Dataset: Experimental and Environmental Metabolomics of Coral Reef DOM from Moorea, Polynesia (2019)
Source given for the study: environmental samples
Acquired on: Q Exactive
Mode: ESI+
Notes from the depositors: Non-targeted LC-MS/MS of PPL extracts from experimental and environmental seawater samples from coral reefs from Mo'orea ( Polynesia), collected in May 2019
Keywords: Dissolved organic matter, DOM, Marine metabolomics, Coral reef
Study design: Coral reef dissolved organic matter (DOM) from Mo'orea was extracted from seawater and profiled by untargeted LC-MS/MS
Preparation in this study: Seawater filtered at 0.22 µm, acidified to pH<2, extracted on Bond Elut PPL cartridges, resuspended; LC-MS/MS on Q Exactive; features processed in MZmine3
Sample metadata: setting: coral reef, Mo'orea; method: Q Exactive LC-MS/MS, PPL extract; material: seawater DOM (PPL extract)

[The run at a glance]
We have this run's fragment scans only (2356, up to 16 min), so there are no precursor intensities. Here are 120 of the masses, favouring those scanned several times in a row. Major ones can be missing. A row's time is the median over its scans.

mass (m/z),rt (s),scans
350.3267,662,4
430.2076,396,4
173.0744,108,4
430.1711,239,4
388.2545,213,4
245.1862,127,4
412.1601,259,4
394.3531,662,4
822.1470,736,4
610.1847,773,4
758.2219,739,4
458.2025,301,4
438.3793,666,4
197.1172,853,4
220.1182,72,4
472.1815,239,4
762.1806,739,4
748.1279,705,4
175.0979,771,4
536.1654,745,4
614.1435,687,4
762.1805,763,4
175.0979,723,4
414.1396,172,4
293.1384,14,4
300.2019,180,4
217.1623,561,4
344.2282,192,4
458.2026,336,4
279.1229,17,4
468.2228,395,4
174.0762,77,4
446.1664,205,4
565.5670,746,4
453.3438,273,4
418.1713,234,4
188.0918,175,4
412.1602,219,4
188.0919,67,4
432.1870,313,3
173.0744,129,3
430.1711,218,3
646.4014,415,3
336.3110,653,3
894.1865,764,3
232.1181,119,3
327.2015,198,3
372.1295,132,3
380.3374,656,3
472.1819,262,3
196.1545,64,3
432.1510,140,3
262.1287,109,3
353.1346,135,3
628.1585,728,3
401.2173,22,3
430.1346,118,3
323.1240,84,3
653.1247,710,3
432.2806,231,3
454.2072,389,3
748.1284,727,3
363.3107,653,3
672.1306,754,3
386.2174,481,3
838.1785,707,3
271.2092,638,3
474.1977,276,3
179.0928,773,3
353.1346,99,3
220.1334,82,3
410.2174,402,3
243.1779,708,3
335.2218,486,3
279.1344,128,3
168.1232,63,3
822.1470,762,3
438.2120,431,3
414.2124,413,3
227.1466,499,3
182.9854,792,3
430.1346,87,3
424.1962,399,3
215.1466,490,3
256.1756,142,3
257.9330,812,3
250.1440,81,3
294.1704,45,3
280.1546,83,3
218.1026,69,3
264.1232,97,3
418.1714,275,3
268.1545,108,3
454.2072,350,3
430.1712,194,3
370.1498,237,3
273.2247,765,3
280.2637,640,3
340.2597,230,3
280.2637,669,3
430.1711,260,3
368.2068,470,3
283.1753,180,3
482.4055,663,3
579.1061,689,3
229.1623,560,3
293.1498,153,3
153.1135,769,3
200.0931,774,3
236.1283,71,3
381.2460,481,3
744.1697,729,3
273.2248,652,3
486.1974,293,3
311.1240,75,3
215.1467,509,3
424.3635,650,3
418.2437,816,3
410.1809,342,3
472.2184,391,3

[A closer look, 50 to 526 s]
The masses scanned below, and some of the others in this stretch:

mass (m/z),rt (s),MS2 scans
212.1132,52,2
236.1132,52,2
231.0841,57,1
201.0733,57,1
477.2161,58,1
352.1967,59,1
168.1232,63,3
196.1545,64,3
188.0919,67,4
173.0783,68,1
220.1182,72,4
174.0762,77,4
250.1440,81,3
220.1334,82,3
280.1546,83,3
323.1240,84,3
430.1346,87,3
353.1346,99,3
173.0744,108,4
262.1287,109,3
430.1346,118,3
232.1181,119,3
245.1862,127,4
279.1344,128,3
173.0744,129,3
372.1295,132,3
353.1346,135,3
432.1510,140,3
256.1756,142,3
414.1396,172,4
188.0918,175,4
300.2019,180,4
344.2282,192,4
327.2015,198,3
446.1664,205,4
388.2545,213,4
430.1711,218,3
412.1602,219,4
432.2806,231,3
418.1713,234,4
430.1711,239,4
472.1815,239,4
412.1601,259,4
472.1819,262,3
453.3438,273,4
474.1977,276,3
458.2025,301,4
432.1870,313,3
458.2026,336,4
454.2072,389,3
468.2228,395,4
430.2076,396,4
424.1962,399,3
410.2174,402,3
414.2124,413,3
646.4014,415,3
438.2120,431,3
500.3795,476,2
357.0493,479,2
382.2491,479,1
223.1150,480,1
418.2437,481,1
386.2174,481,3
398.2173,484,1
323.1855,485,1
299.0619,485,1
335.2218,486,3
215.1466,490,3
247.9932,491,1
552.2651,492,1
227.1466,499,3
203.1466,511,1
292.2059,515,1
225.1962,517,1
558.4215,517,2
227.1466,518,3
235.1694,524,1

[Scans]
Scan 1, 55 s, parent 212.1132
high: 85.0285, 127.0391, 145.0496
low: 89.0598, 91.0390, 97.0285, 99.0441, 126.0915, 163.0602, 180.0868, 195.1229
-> [M+NH4]+ of C7H14O6; a weak lead is Methyl beta-galactoside, COC1OC(CO)C(O)C(O)C1O or something close to it.
Assigned peaks: 85.0285 C4H5O2+; 89.0598 C4H9O2+; 91.0390 C3H7O3+; 97.0285 C5H5O2+; 99.0441 C5H7O2+; 127.0391 C6H7O3+; 145.0496 C6H9O4+; 163.0602 C6H11O5+; 180.0868 C6H14NO5+ (loss of CH4O)

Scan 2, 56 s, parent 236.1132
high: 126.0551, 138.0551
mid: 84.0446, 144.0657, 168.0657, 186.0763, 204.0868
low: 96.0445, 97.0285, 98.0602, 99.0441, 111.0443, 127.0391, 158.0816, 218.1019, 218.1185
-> Likely Methyl 2-acetamido-2-deoxy-glucopyranoside, COC1OC(CO)C(O)C(O)C1NC(C)=O or a close isomer (C9H17NO6, [M+H]+). Likely class: Organooxygen compounds.
Assigned peaks: 84.0446 C4H6NO+; 96.0445 C5H6NO+; 97.0285 C5H5O2+; 98.0602 C5H8NO+; 99.0441 C5H7O2+; 111.0443 C6H7O2+; 126.0551 C6H8NO2+; 127.0391 C6H7O3+; 138.0551 C7H8NO2+; 144.0657 C6H10NO3+ (loss of C3H8O3); 158.0816 C7H12NO3+ (loss of C2H6O3); 168.0657 C8H10NO3+; 186.0763 C8H12NO4+; 204.0868 C8H14NO5+ (loss of CH4O); 218.1019 C9H16NO5+ (loss of H2O)

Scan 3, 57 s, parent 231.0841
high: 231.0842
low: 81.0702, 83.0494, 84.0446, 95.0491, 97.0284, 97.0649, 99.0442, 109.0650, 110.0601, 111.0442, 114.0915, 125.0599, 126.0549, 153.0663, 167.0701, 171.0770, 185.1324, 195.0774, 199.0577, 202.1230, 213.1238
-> C8H16NaO6+; most likely C8H16O6 as [M+Na]+. No structure assigned.

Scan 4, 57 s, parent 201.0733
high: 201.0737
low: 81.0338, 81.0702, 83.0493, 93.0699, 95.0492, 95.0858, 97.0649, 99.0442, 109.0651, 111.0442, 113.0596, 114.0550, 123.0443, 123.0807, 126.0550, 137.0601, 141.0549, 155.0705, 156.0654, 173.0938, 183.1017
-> Best ion formula, uncertain: C7H14NaO5+.

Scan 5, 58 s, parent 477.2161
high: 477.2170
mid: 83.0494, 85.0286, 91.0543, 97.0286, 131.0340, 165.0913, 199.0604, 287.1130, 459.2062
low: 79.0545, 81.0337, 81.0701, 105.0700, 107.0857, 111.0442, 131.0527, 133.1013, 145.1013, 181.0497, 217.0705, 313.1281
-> Precursor loses H2O to 459.2062. By mass alone: 165.0913 C10H13O2+, 145.1013 C11H13+, 133.1013 C10H13+, 131.0340 C5H7O4+, 111.0442 C6H7O2+, 107.0857 C8H11+, 105.0700 C8H9+, 97.0286 C5H5O2+, 91.0543 C7H7+, 85.0286 C4H5O2+, 83.0494 C5H7O+, 81.0701 C6H9+, 81.0337 C5H5O+, 79.0545 C6H7+. Commonly read as 91.0543 (benzyl or tropylium), though other structures fit. Candidate ion formulas, none certain: C22H37O9S+ 0.26.

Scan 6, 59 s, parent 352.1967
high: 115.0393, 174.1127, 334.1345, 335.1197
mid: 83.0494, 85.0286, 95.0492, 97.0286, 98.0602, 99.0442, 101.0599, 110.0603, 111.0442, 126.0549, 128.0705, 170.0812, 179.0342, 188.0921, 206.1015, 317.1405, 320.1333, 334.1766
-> Best ion formula, uncertain: C15H30NO8+. This scan alone may not settle the call.
Assigned peaks: 83.0494 C5H7O+; 85.0286 C4H5O2+; 95.0492 C6H7O+; 97.0286 C5H5O2+; 98.0602 C5H8NO+; 99.0442 C5H7O2+; 101.0599 C5H9O2+; 110.0603 C6H8NO+; 111.0442 C6H7O2+; 115.0393 C5H7O3+; 126.0549 C6H8NO2+; 128.0705 C6H10NO2+; 170.0812 C8H12NO3+; 174.1127 C8H16NO3+; 179.0342 C9H7O4+; 188.0921 C8H14NO4+; 206.1015 C8H16NO5+

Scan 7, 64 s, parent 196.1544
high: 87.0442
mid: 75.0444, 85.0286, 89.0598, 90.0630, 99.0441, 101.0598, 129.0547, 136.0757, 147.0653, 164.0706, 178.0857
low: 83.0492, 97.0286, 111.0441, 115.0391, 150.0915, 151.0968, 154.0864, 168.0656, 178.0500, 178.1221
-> C8H22NO4+; most likely C8H18O4 as [M+NH4]+. No structure assigned.
Assigned peaks: 75.0444 C3H7O2+; 83.0492 C5H7O+; 85.0286 C4H5O2+; 87.0442 C4H7O2+; 89.0598 C4H9O2+; 99.0441 C5H7O2+; 101.0598 C5H9O2+; 151.0968 C6H15O4+ (loss of C2H7N)

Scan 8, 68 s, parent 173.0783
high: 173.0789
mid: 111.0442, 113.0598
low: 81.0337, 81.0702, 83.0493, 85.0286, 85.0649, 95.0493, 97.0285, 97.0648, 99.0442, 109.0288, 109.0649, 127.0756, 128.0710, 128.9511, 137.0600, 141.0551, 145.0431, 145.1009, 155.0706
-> Best ion formula, uncertain: C6H14NaO4+. This scan alone may not settle the call.

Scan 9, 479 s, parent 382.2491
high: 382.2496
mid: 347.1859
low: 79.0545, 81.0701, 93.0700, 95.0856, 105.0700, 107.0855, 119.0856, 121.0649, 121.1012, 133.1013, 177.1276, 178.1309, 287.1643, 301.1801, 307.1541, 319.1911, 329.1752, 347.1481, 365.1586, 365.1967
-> By mass alone: 133.1013 C10H13+, 121.1012 C9H13+, 121.0649 C8H9O+, 119.0856 C9H11+, 107.0855 C8H11+, 105.0700 C8H9+, 95.0856 C7H11+, 93.0700 C7H9+, 81.0701 C6H9+, 79.0545 C6H7+.

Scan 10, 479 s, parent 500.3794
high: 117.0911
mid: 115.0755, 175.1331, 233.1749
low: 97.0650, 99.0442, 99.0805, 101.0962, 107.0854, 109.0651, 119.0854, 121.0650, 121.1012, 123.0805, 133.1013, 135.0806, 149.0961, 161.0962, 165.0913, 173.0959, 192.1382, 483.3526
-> Likely PPG (8), CC(O)COC(C)COC(C)COC(C)COC(C)COC(C)COC(C)COC(C)CO or a close isomer (C24H50O9, [M+NH4]+).
Ranked candidates for C24H50O9 [M+NH4]+: PPG (8), CC(O)COC(C)COC(C)COC(C)COC(C)COC(C)COC(C)COC(C)CO 0.21; other 0.79
Assigned peaks: 97.0650 C6H9O+; 99.0442 C5H7O2+; 99.0805 C6H11O+; 101.0962 C6H13O+; 107.0854 C8H11+; 109.0651 C7H9O+; 115.0755 C6H11O2+; 117.0911 C6H13O2+; 119.0854 C9H11+; 121.0650 C8H9O+; 121.1012 C9H13+; 123.0805 C8H11O+; 133.1013 C10H13+; 135.0806 C9H11O+; 149.0961 C10H13O+; 161.0962 C11H13O+; 165.0913 C10H13O2+; 173.0959 C12H13O+; 175.1331 C9H19O3+; 192.1382 C12H18NO+; 233.1749 C12H25O4+; 483.3526 C24H51O9+ (loss of NH3)

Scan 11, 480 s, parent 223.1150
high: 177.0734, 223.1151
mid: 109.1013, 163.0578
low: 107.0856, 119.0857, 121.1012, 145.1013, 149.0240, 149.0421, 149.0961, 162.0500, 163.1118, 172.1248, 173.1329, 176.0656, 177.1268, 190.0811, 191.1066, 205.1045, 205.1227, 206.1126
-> C13H19OS+; most likely C13H18OS as [M+H]+. No structure assigned.
Assigned peaks: 107.0856 C8H11+; 109.1013 C8H13+; 119.0857 C9H11+; 121.1012 C9H13+; 145.1013 C11H13+ (loss of C2H6OS); 149.0421 C9H9S+ (loss of C4H10O); 149.0961 C10H13O+ (loss of C3H6S); 163.0578 C10H11S+ (loss of C3H8O); 163.1118 C11H15O+ (loss of C2H4S); 172.1248 C13H16+•; 173.1329 C13H17+ (loss of H2OS); 176.0656 C11H12S+•; 177.0734 C11H13S+ (loss of C2H6O); 177.1268 C12H17O+ (loss of CH2S); 205.1045 C13H17S+ (loss of H2O); 206.1126 C13H18S+•; 223.1151 C13H19OS+ (precursor)

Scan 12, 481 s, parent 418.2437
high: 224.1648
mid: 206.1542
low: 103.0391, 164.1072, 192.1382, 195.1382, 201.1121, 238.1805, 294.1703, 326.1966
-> Best ion formula, uncertain: C20H36NO8+.
Assigned peaks: 103.0391 C4H7O3+; 164.1072 C10H14NO+; 192.1382 C12H18NO+; 195.1382 C12H19O2+; 201.1121 C10H17O4+; 206.1542 C13H20NO+; 224.1648 C13H22NO2+; 238.1805 C14H24NO2+; 326.1966 C17H28NO5+ (loss of C3H8O3)

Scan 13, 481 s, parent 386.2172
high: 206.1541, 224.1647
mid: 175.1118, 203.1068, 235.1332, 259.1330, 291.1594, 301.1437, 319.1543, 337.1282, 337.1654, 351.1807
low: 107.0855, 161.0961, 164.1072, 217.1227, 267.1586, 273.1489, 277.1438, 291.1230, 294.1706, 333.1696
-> C19H32NO7+; most likely C19H31NO7 as [M+H]+. No structure assigned.
Assigned peaks: 107.0855 C8H11+; 161.0961 C11H13O+; 164.1072 C10H14NO+; 175.1118 C12H15O+; 203.1068 C13H15O2+; 206.1541 C13H20NO+; 224.1647 C13H22NO2+; 235.1332 C14H19O3+; 259.1330 C16H19O3+; 267.1586 C15H23O4+; 273.1489 C17H21O3+; 277.1438 C16H21O4+; 291.1230 C16H19O5+; 291.1594 C17H23O4+; 294.1706 C16H24NO4+ (loss of C3H8O3); 301.1437 C18H21O4+; 319.1543 C18H23O5+; 333.1696 C19H25O5+ (loss of 2 H2O + NH3); 337.1654 C18H25O6+; 351.1807 C19H27O6+ (loss of H2O + NH3)

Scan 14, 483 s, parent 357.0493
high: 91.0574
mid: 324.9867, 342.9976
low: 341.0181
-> Candidate ion formulas, none certain: C15H18ClN2O2S2+ 0.13.

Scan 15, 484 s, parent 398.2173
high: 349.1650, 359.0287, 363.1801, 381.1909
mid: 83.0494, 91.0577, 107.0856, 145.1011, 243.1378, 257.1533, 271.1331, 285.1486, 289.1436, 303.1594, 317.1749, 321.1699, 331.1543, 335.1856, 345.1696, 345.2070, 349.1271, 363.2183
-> C20H32NO7+; most likely C20H28O7 as [M+NH4]+. No structure assigned.
Assigned peaks: 83.0494 C5H7O+; 107.0856 C8H11+; 145.1011 C11H13+; 257.1533 C17H21O2+; 271.1331 C17H19O3+; 285.1486 C18H21O3+; 289.1436 C17H21O4+; 303.1594 C18H23O4+; 317.1749 C19H25O4+; 321.1699 C18H25O5+ (loss of C2H7NO2); 331.1543 C19H23O5+; 335.1856 C19H27O5+ (loss of CH5NO2); 345.1696 C20H25O5+ (loss of 2 H2O + NH3); 349.1650 C19H25O6+; 363.1801 C20H27O6+ (loss of H2O + NH3); 381.1909 C20H29O7+ (loss of NH3)

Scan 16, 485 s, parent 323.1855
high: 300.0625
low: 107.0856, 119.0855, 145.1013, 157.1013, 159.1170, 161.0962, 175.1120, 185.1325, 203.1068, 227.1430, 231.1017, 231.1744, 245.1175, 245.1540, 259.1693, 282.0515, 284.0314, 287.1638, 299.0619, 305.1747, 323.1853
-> Best ion formula, uncertain: C18H27O5+. Much of the strong signal is not assigned to this ion.

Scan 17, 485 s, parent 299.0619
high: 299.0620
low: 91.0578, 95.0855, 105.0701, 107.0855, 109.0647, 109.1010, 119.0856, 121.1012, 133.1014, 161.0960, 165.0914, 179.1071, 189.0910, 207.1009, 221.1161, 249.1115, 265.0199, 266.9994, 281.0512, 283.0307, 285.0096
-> Precursor loses H2O to 281.0512. By mass alone: 109.0647 C7H9O+, 95.0855 C7H11+.

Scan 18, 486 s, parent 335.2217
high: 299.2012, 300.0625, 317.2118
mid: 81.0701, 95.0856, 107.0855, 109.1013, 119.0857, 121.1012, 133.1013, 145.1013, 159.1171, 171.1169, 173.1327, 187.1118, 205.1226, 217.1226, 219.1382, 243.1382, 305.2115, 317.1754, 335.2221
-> C20H31O4+; most likely C20H30O4 as [M+H]+. No structure assigned.
Assigned peaks: 81.0701 C6H9+; 95.0856 C7H11+; 107.0855 C8H11+; 109.1013 C8H13+; 119.0857 C9H11+; 121.1012 C9H13+; 133.1013 C10H13+; 145.1013 C11H13+; 159.1171 C12H15+; 171.1169 C13H15+; 173.1327 C13H17+; 187.1118 C13H15O+; 205.1226 C13H17O2+; 217.1226 C14H17O2+; 219.1382 C14H19O2+; 299.2012 C20H27O2+ (loss of 2 H2O); 305.2115 C19H29O3+ (loss of CH2O); 317.2118 C20H29O3+ (loss of H2O); 335.2221 C20H31O4+ (precursor)

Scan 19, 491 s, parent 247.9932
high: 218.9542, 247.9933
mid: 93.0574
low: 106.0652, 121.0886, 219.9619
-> Precursor loses C2H4 to 219.9619. Candidate ion formulas, none certain: C12H7ClNOS+ 0.82. The first would be C12H6ClNOS as [M+H]+.

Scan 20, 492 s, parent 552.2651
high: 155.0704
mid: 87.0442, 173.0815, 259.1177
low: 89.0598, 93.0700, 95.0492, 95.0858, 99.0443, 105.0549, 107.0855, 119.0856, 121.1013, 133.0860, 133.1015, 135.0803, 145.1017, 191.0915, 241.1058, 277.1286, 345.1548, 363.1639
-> [M+NH4]+ of C24H38O13, probably CC(O)CC(=O)OC(C)CC(=O)OC(C)CC(=O)OC(C)CC(=O)OC(C)CC(=O)OC(C)CC(=O)O. Likely class: Carboxylic acids and derivatives.
Ranked candidates for C24H38O13 [M+NH4]+: CC(O)CC(=O)OC(C)CC(=O)OC(C)CC(=O)OC(C)CC(=O)OC(C)CC(=O)OC(C)CC(=O)O 0.73; other 0.27
Assigned peaks: 87.0442 C4H7O2+; 89.0598 C4H9O2+; 93.0700 C7H9+; 95.0492 C6H7O+; 95.0858 C7H11+; 99.0443 C5H7O2+; 105.0549 C4H9O3+; 107.0855 C8H11+; 119.0856 C9H11+; 121.1013 C9H13+; 133.0860 C6H13O3+ (*C(C)OC(=O)CC(C)O); 133.1015 C10H13+; 135.0803 C9H11O+; 145.1017 C11H13+; 155.0704 C8H11O3+; 173.0815 C8H13O4+; 191.0915 C8H15O5+; 259.1177 C12H19O6+; 277.1286 C12H21O7+; 345.1548 C16H25O8+

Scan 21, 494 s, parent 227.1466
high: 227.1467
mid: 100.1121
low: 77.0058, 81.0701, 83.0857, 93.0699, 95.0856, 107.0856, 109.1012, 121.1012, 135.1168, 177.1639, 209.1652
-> The ion is C13H23OS+. This scan alone may not settle the call.

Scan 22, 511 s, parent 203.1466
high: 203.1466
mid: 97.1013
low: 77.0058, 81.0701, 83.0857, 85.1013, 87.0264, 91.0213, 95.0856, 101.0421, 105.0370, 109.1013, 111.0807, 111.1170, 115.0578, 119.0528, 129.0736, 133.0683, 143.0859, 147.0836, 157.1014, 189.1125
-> C11H23OS+; most likely C11H22OS as [M+H]+. No structure assigned.
Assigned peaks: 77.0058 C2H5OS+; 81.0701 C6H9+; 83.0857 C6H11+; 85.1013 C6H13+; 87.0264 C4H7S+; 91.0213 C3H7OS+; 95.0856 C7H11+; 97.1013 C7H13+; 101.0421 C5H9S+; 105.0370 C4H9OS+ (loss of C7H14); 109.1013 C8H13+; 111.0807 C7H11O+; 111.1170 C8H15+ (loss of C3H8OS); 115.0578 C6H11S+ (loss of C5H12O); 119.0528 C5H11OS+ (loss of C6H12); 129.0736 C7H13S+ (loss of C4H10O); 133.0683 C6H13OS+ (loss of C5H10); 147.0836 C7H15OS+ (loss of C4H8); 203.1466 C11H23OS+ (precursor)

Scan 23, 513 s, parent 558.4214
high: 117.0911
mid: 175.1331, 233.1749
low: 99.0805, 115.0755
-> Tentatively PPG (9), CC(O)COC(C)COC(C)COC(C)COC(C)COC(C)COC(C)COC(C)COC(C)CO (C27H56O10, [M+NH4]+).
Ranked candidates for C27H56O10 [M+NH4]+: PPG (9), CC(O)COC(C)COC(C)COC(C)COC(C)COC(C)COC(C)COC(C)COC(C)CO 0.66; other 0.34
Assigned peaks: 99.0805 C6H11O+; 115.0755 C6H11O2+; 117.0911 C6H13O2+; 175.1331 C9H19O3+; 233.1749 C12H25O4+

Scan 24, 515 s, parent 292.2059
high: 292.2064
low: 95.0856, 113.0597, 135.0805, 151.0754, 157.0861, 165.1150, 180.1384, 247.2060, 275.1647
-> By mass alone: 95.0856 C7H11+.

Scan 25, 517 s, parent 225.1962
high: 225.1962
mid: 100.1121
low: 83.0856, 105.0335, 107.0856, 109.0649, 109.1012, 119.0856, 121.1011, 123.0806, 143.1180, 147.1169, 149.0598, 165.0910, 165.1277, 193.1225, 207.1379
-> [M+H]+ of C13H24N2O, probably Dicyclohexylurea, O=C(NC1CCCCC1)NC1CCCCC1.
Ranked candidates for C13H24N2O [M+H]+: Dicyclohexylurea, O=C(NC1CCCCC1)NC1CCCCC1 0.70; other 0.30
Assigned peaks: 83.0856 C6H11+ (*C1CCCCC1); 100.1121 C6H14N+ (*NC1CCCCC1); 105.0335 C7H5O+; 107.0856 C8H11+; 109.0649 C7H9O+; 109.1012 C8H13+; 119.0856 C9H11+; 121.1011 C9H13+; 123.0806 C8H11O+; 143.1180 C7H15N2O+ (*NC(=O)NC1CCCCC1); 147.1169 C11H15+; 165.1277 C11H17O+ (loss of C2H8N2); 225.1962 C13H25N2O+ (precursor)

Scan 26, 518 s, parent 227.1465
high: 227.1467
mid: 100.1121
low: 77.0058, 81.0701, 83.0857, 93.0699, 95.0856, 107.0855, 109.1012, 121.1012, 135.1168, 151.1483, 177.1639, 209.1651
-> The ion is C13H23OS+. This scan alone may not settle the call.

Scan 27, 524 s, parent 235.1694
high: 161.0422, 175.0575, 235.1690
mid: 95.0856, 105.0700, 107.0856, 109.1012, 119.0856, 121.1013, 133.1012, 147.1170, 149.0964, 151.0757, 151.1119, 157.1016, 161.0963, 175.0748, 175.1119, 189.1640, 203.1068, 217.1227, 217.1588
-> The ion is C15H23O2+.
Assigned peaks: 95.0856 C7H11+; 105.0700 C8H9+; 107.0856 C8H11+; 109.1012 C8H13+; 119.0856 C9H11+; 121.1013 C9H13+; 133.1012 C10H13+; 147.1170 C11H15+ (loss of C4H8O2); 149.0964 C10H13O+ (loss of C5H10O); 151.0757 C9H11O2+ (loss of C6H12); 151.1119 C10H15O+ (loss of C5H8O); 157.1016 C12H13+; 161.0963 C11H13O+ (loss of C4H10O); 175.1119 C12H15O+ (loss of C3H8O); 189.1640 C14H21+ (loss of CH2O2); 217.1588 C15H21O+ (loss of H2O); 235.1690 C15H23O2+ (precursor)

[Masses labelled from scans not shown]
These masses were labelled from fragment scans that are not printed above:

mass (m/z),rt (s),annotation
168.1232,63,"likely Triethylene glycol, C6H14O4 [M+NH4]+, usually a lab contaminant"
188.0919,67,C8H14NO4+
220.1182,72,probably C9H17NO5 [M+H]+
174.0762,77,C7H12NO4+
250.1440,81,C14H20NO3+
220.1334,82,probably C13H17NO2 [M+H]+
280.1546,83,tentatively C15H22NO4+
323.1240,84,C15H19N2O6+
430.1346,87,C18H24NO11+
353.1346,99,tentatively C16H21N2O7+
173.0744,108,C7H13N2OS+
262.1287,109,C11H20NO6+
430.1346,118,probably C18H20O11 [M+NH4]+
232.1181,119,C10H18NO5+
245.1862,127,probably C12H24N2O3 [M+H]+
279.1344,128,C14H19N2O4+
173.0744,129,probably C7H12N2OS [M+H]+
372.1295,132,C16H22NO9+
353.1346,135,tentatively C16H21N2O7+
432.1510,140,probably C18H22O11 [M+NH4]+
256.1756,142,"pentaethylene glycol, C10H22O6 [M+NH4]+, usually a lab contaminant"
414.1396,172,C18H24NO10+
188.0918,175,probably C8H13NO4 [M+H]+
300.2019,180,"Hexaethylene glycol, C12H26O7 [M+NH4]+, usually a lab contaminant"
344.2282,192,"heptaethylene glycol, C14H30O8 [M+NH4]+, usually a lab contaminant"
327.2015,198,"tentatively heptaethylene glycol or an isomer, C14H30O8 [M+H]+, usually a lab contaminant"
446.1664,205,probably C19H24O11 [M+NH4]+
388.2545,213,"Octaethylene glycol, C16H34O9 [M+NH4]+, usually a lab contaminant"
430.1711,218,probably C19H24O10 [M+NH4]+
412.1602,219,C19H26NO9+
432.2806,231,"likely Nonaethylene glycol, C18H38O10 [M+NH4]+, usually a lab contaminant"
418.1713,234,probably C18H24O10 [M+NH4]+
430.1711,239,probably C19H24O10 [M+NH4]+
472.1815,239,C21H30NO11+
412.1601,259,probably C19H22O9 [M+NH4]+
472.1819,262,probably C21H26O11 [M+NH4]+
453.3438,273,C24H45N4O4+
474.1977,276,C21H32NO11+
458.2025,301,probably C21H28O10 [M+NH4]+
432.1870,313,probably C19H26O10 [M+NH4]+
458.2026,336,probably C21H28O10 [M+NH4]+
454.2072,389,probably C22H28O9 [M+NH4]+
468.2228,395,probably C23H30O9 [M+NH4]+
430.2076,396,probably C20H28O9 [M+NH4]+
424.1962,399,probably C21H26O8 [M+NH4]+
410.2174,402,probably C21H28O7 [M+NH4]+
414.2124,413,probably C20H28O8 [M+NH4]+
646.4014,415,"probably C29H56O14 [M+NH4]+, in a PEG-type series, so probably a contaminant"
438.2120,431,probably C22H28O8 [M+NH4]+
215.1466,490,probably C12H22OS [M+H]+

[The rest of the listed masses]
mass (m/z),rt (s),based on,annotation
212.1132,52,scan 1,"tentatively Methyl beta-galactoside or an isomer, C7H14O6 [M+NH4]+"
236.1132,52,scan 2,"likely Methyl 2-acetamido-2-deoxy-glucopyranoside or an isomer, C9H17NO6 [M+H]+"
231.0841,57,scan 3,probably C8H16O6 [M+Na]+
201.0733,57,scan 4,tentatively C7H14NaO5+
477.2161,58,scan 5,unknown
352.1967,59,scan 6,tentatively C15H30NO8+
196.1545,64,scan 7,probably C8H18O4 [M+NH4]+
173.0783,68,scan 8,tentatively C6H14NaO4+
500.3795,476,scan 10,"likely PPG (8) or an isomer, C24H50O9 [M+NH4]+, usually a lab contaminant"
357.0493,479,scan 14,unknown
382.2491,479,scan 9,unknown
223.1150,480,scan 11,probably C13H18OS [M+H]+
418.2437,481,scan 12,tentatively C20H36NO8+
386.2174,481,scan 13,probably C19H31NO7 [M+H]+
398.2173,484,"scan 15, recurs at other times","probably C20H28O7 [M+NH4]+ (perhaps background, or a peak's tail)"
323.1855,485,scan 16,tentatively C18H27O5+ (the spectrum may be mixed)
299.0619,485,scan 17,unknown
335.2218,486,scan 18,probably C20H30O4 [M+H]+
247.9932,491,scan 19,unknown
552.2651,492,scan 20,"likely CC(O)CC(=O)OC(C)CC(=O)OC(C)CC(=O)OC(C)CC(=O)OC(C)CC(=O)OC(C)CC(=O)O, C24H38O13 [M+NH4]+, usually a lab contaminant"
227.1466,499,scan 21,probably C13H23OS+
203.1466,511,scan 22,probably C11H22OS [M+H]+
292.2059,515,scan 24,unknown
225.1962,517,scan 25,"likely Dicyclohexylurea, C13H24N2O [M+H]+, usually a lab contaminant"
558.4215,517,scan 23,"tentatively PPG (9), C27H56O10 [M+NH4]+, usually a lab contaminant"
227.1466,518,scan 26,probably C13H23OS+
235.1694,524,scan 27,C15H23O2+